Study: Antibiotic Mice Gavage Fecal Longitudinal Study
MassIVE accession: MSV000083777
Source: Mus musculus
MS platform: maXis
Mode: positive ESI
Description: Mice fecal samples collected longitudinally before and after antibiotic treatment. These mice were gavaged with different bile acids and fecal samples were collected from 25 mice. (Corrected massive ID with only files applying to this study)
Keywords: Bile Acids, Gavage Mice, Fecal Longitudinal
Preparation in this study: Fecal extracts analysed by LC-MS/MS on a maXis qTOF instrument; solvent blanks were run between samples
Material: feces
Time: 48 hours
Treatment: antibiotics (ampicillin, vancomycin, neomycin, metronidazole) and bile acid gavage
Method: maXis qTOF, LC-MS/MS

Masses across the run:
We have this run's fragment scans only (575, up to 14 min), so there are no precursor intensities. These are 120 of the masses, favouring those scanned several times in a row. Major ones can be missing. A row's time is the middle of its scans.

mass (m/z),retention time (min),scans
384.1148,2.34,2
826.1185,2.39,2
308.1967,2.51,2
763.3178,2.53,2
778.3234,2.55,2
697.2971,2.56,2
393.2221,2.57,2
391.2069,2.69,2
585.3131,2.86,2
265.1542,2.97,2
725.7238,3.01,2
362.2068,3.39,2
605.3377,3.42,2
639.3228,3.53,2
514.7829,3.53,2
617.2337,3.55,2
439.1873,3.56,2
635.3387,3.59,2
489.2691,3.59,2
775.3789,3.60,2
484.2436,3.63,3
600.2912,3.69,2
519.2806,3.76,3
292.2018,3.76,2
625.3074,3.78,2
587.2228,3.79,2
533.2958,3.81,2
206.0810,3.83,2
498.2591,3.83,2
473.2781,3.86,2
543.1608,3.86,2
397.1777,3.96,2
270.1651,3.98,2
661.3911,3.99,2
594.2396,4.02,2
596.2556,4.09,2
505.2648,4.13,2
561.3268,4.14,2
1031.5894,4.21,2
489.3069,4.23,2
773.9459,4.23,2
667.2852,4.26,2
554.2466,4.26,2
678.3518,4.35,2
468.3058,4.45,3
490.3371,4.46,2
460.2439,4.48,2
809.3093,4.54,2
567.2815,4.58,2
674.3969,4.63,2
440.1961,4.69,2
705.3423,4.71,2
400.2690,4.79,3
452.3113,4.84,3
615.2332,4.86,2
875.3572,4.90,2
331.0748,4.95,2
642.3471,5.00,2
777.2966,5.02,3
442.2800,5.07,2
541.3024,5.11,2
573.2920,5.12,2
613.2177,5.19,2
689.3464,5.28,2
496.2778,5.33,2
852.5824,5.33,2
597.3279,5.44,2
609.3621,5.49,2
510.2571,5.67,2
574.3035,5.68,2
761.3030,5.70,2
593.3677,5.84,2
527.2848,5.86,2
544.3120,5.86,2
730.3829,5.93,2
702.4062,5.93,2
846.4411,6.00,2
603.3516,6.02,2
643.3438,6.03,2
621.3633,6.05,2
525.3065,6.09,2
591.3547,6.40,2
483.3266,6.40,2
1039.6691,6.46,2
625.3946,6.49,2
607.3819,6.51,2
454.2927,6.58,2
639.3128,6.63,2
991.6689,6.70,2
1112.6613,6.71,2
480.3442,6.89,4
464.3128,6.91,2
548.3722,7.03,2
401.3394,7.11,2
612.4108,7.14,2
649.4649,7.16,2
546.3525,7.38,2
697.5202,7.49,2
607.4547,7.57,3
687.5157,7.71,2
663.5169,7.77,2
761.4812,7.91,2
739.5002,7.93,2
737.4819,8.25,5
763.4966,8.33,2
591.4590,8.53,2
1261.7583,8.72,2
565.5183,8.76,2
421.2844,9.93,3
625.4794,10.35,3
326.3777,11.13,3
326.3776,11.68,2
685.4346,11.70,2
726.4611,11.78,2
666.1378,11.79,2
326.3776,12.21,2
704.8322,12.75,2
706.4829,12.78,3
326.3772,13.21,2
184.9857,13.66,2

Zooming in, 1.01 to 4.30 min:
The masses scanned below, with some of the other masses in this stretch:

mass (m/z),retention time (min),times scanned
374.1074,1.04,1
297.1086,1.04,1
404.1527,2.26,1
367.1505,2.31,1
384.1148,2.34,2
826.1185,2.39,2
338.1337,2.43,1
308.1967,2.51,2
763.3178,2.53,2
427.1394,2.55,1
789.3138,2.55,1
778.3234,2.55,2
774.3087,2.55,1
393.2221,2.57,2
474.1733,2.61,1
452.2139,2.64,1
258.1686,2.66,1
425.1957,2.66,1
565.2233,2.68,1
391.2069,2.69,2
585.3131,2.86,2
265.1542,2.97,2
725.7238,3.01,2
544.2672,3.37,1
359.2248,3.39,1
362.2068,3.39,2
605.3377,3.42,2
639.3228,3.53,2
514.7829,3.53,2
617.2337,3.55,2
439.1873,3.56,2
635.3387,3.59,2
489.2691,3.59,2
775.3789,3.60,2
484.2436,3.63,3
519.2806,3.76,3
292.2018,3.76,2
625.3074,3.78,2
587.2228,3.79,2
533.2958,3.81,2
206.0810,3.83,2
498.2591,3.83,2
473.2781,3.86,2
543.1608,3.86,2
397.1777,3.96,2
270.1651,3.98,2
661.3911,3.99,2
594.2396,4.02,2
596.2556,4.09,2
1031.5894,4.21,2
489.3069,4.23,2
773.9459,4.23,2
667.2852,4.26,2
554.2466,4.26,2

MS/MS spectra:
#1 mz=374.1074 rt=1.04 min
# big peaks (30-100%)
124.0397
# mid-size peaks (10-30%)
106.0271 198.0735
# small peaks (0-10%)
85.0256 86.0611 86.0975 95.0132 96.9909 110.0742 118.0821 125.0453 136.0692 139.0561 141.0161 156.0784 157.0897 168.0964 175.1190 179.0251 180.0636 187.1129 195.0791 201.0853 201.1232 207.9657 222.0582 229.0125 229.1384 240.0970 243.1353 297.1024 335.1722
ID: C15H20NO10+; most likely C15H19NO10 as [M+H]+. No structure assigned. A better scan would help confirm this. Estimated probability 0.71.
Assigned peaks:
- 124.0397 = C6H6NO2+

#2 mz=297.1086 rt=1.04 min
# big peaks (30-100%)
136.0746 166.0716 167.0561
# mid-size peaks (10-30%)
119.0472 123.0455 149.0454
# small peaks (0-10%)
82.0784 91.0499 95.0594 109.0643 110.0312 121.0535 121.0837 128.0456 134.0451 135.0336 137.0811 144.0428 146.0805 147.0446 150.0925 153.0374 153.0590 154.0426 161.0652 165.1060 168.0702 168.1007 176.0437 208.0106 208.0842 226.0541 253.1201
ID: Fragments with one fitting formula: 146.0805 C6H12NO3+, 95.0594 C5H7N2+.

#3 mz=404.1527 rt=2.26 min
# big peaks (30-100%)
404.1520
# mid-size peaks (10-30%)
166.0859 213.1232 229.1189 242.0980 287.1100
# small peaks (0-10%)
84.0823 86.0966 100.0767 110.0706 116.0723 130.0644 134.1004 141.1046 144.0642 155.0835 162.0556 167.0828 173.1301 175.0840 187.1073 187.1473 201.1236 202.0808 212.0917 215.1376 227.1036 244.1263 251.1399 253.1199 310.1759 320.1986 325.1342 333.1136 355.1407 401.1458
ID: Fragments with one fitting formula: 130.0644 C9H8N+, 110.0706 C5H8N3+, 86.0966 C5H12N+. Possible markers: 130.0644 (indole methylene), 110.0706 (histidine immonium), 86.0966 (leucine or isoleucine immonium).

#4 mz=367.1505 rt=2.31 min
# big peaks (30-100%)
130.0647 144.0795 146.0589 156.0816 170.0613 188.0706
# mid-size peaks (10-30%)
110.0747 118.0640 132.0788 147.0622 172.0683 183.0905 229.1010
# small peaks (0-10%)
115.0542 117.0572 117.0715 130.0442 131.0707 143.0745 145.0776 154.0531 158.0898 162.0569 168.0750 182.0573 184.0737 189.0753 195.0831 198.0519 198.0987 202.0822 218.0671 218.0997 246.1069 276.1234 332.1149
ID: C17H23N2O7+; most likely C17H22N2O7 as [M+H]+. No structure assigned. A better scan would help confirm this. Estimated probability 0.78.
Assigned peaks:
- 276.1234 = C15H18NO4+ (loss of C2H5NO3)
- 188.0706 = C11H10NO2+ (loss of C6H13NO5)
- 183.0905 = C12H11N2+ (loss of C5H12O7)
- 146.0589 = C9H8NO+
- 130.0647 = C9H8N+
- 118.0640 = C8H8N+
- 115.0542 = C9H7+
Ranked candidates for C17H22N2O7 [M+H]+:
- 1-beta-D-Glucopyranosyl-L-tryptophan, NC(Cc1cn(C2OC(CO)C(O)C(O)C2O)c2ccccc12)C(=O)O (0.34)
- something else (0.66)

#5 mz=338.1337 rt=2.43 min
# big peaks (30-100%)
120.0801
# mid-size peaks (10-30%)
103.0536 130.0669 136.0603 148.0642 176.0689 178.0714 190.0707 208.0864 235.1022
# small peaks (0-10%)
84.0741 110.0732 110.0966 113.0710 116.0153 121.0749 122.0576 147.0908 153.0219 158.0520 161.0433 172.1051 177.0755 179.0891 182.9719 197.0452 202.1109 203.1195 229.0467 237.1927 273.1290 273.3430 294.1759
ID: Ion formula probably C15H20N3O6+. A better scan would help confirm this. Estimated probability 0.77.
Assigned peaks:
- 208.0864 = C13H10N3+
- 190.0707 = C7H12NO5+ (loss of C8H8N2O)
- 178.0714 = C6H12NO5+ (loss of C9H8N2O)
- 177.0755 = C7H13O5+ (loss of C8H7N3O)
- 161.0433 = C6H9O5+ (loss of C9H11N3O)
- 147.0908 = C9H11N2+ (loss of C6H9NO6)
- 136.0603 = C4H10NO4+
- 121.0749 = C7H9N2+
- 120.0801 = C8H10N+
- 113.0710 = C5H9N2O+
- 110.0966 = C7H12N+
- 103.0536 = C8H7+

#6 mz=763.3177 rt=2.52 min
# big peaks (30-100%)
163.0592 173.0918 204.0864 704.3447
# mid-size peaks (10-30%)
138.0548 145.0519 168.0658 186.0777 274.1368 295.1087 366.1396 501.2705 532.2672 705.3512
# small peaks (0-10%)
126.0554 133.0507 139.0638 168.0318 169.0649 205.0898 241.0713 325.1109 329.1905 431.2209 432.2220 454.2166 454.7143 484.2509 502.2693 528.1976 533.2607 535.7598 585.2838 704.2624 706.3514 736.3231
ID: Fragments with one fitting formula: 173.0918 C7H13N2O3+, 168.0658 C8H10NO3+, 138.0548 C7H8NO2+, 126.0554 C6H8NO2+.

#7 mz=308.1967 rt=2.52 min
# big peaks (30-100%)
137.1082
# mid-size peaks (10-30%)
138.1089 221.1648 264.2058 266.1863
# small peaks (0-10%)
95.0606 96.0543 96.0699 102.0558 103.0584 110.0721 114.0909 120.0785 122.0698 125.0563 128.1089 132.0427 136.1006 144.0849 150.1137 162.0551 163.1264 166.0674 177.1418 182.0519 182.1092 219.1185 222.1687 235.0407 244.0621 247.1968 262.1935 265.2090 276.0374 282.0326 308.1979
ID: Ion formula C16H26N3O3+; adduct and structure open. A better scan would help confirm this.

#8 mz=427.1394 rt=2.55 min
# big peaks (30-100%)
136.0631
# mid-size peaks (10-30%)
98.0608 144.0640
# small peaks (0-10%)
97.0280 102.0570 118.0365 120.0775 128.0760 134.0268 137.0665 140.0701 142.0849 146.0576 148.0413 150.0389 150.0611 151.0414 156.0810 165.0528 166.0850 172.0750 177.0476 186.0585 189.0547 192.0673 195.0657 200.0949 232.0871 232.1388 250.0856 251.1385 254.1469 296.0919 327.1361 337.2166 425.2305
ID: Ion formula probably C16H23N6O6S+. Estimated probability 0.56.
Assigned peaks:
- 250.0856 = C8H16N3O4S+ (loss of C8H7N3O2)
- 186.0585 = C8H12NO2S+
- 150.0389 = C4H8NO5+
- 140.0701 = C7H10NO2+
- 136.0631 = C7H8N2O+•
- 134.0268 = C4H8NO2S+
- 98.0608 = C5H8NO+
- 97.0280 = C5H5O2+

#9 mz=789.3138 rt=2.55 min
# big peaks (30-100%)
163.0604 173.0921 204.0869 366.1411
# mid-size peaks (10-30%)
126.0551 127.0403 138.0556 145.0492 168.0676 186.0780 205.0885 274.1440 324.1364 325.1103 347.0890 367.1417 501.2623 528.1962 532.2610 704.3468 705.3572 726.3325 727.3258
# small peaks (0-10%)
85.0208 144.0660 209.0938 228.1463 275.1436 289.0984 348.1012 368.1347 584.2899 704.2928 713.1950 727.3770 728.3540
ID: Fragments with one fitting formula: 144.0660 C6H10NO3+, 126.0551 C6H8NO2+.

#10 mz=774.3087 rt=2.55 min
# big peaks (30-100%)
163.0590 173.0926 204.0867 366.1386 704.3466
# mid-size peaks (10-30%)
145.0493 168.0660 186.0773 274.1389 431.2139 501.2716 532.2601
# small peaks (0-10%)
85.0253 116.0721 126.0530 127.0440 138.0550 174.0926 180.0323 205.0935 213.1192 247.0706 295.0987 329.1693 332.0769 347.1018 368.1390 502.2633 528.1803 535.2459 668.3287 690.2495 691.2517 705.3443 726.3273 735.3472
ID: Fragments with one fitting formula: 168.0660 C8H10NO3+, 138.0550 C7H8NO2+.

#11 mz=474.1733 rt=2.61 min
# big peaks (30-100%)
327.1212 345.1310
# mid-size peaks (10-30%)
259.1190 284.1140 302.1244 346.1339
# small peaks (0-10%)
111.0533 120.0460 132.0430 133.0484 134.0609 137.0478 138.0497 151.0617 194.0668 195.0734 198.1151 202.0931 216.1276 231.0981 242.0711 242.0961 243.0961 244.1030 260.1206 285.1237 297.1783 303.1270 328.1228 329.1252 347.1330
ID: [M+H]+ of C20H23N7O7, probably Folinic acid, Nc1nc(=O)c2c([nH]1)NCC(CNc1ccc(C(=O)NC(CCC(=O)O)C(=O)O)cc1)N2C=O. Estimated probability 0.75. Likely class: Carboxylic acids and derivatives.
Assigned peaks:
- 345.1310 = C15H17N6O4+ (loss of C5H7NO3)
- 284.1140 = C14H14N5O2+ (loss of C6H10N2O5)
- 259.1190 = C13H15N4O2+
- 194.0668 = C7H8N5O2+ (*C1CNc2[nH]c(N)nc(=O)c2N1C=O)
Ranked candidates for C20H23N7O7 [M+H]+:
- Folinic acid, Nc1nc(=O)c2c([nH]1)NCC(CNc1ccc(C(=O)NC(CCC(=O)O)C(=O)O)cc1)N2C=O (0.75)
- CN1C(=O)c2nc(N)nc(=O)n2CC1CNc1ccc(C(=O)NC(CCC(=O)O)C(=O)O)cc1 (0.05)
- 10-Formyltetrahydrofolate, Nc1nc2c(c(=O)[nH]1)NC(CN(C=O)c1ccc(C(=O)NC(CCC(=O)O)C(=O)O)cc1)CN2 (0.03)
- something else (0.17)

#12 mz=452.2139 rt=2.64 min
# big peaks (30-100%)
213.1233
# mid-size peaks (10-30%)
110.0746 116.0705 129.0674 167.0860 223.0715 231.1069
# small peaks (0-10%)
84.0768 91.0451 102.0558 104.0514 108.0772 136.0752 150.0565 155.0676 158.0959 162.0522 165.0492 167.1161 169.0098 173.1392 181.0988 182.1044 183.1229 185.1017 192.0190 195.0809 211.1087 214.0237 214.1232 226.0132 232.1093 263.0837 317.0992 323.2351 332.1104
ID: Ion formula probably C20H30N5O7+. Estimated probability 0.53.
Assigned peaks:
- 223.0715 = C10H11N2O4+
- 214.1232 = C14H16NO+
- 213.1233 = C10H17N2O3+
- 195.0809 = C14H11O+
- 183.1229 = C8H15N4O+
- 173.1392 = C7H17N4O+
- 167.0860 = C13H11+
- 158.0959 = C11H12N+
- 136.0752 = C8H10NO+
- 116.0705 = C5H10NO2+

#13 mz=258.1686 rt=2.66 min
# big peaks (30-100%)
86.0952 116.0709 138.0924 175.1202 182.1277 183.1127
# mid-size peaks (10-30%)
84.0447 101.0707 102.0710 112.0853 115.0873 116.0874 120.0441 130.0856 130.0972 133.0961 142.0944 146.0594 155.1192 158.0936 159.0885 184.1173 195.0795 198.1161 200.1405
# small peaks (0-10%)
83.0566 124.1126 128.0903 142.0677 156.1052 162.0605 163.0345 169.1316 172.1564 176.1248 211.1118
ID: Fragments with one fitting formula: 124.1126 C8H14N+, 116.0709 C5H10NO2+, 84.0447 C4H6NO+. Possible markers: 84.0447 (glutamate or glutamine fragment).

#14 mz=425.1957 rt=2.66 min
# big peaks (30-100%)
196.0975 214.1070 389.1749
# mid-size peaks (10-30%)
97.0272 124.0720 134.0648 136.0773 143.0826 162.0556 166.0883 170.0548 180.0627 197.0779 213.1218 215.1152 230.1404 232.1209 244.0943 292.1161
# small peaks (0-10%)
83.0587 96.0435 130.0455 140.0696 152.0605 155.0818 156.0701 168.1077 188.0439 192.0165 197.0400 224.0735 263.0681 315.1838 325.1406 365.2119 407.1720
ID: Losses from the precursor: 2 H2O to 389.1749. Fragments with one fitting formula: 170.0548 C6H8N3O3+.

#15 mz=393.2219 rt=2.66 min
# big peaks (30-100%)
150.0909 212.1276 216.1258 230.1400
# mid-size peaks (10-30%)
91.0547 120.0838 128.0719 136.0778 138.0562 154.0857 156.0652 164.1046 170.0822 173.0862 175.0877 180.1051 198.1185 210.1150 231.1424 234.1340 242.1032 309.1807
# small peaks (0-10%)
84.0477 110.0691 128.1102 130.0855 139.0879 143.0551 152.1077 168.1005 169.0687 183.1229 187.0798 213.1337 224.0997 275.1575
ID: Fragments with one fitting formula: 156.0652 C7H10NO3+, 91.0547 C7H7+.

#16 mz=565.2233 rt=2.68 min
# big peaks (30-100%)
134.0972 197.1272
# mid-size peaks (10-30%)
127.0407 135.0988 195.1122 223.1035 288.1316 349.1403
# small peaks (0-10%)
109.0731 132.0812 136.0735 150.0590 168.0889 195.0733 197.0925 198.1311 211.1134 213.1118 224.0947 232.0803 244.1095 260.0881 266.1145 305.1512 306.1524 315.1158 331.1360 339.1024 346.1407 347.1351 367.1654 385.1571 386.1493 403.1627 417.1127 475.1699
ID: Tentatively CNC(Cc1ccccc1)C(=O)N1CCCC1C(=O)NC(Cc1c[nH]c2ccccc12)C(=O)C(F)(F)C(F)(F)F or a related isomer (C28H29F5N4O3, [M+H]+). Estimated probability 0.50.
Assigned peaks:
- 417.1127 = C21H14F5N4+ (loss of C7H16O3)
- 339.1024 = C15H16F5O3+
- 315.1158 = C17H16F5+
- 305.1512 = C19H20F3+
- 266.1145 = C15H15F3N+
- 244.1095 = C10H15FN3O3+
- 223.1035 = C12H13F2N2+
- 197.1272 = C10H17N2O2+
- 197.0925 = C9H13N2O3+
- 195.1122 = C10H15N2O2+
- 134.0972 = C6H13FNO+
- 127.0407 = C4H4FN4+

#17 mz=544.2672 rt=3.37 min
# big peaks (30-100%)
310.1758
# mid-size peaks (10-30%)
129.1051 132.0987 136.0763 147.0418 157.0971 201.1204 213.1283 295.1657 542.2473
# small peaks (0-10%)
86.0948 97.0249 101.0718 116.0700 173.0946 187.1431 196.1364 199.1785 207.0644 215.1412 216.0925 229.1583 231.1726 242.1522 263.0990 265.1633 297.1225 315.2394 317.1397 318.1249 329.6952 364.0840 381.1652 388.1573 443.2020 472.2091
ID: Fragments with one fitting formula: 157.0971 C7H13N2O2+, 116.0700 C5H10NO2+.

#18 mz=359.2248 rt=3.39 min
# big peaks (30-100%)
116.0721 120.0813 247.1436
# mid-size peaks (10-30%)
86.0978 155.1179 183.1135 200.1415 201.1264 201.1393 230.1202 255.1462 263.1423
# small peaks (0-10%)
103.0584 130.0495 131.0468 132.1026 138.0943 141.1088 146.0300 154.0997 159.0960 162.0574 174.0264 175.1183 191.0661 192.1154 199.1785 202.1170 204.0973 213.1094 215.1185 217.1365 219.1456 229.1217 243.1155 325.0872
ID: Fragments with one fitting formula: 155.1179 C8H15N2O+, 120.0813 C8H10N+. Possible markers: 120.0813 (phenylalanine immonium).

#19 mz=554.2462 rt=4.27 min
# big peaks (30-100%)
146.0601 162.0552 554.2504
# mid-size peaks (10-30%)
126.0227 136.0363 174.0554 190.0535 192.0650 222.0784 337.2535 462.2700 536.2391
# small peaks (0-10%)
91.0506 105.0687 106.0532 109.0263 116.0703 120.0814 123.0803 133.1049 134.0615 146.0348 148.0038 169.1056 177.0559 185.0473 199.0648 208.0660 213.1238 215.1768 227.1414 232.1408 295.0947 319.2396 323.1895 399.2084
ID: Tentative formulas, best first: C30H34F2N3O5+, score 0.15; C27H35F3N3O6+, score 0.10. Fragments with one fitting formula: 123.0803 C8H11O+, 116.0703 C5H10NO2+.

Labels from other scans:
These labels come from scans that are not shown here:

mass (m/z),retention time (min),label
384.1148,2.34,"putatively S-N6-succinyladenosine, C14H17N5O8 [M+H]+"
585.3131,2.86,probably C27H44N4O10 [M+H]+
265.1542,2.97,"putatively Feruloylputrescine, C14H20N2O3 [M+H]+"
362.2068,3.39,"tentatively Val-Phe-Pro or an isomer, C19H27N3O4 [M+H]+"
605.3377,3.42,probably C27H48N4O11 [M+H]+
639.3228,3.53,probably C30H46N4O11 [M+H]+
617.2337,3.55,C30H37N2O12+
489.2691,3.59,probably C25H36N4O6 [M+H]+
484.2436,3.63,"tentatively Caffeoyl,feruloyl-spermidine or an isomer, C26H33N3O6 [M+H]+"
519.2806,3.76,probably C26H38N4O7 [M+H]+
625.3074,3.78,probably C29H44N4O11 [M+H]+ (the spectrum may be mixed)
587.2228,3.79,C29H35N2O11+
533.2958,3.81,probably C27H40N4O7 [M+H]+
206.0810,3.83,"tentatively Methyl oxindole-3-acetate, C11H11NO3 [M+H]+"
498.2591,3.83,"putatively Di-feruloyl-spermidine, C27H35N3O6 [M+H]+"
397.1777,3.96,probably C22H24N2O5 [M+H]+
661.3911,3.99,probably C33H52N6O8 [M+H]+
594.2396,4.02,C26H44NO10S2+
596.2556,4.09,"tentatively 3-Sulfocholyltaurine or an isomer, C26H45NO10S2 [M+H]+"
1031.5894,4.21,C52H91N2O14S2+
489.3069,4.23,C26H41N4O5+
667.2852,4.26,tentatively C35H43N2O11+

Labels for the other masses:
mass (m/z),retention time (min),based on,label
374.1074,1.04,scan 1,probably C15H19NO10 [M+H]+
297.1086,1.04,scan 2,unknown
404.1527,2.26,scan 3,unknown
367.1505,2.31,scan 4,probably C17H22N2O7 [M+H]+
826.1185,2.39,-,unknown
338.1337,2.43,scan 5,tentatively C15H20N3O6+
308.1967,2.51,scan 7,probably C16H26N3O3+
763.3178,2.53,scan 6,unknown
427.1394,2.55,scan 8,tentatively C16H23N6O6S+
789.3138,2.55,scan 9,unknown
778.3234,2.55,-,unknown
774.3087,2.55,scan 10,unknown
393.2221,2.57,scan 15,unknown
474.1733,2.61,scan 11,"likely Folinic acid, C20H23N7O7 [M+H]+"
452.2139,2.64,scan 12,tentatively C20H30N5O7+
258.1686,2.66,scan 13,unknown
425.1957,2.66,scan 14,unknown
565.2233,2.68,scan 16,"tentatively CNC(Cc1ccccc1)C(=O)N1CCCC1C(=O)NC(Cc1c[nH]c2ccccc12)C(=O)C(F)(F)C(F)(F)F or an isomer, C28H29F5N4O3 [M+H]+"
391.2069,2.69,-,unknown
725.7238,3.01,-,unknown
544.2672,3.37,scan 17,unknown
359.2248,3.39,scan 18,unknown
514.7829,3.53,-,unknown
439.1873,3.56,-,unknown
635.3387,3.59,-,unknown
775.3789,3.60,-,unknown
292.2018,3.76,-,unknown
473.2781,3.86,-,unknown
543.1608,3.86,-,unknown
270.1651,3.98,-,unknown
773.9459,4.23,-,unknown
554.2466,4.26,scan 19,unknown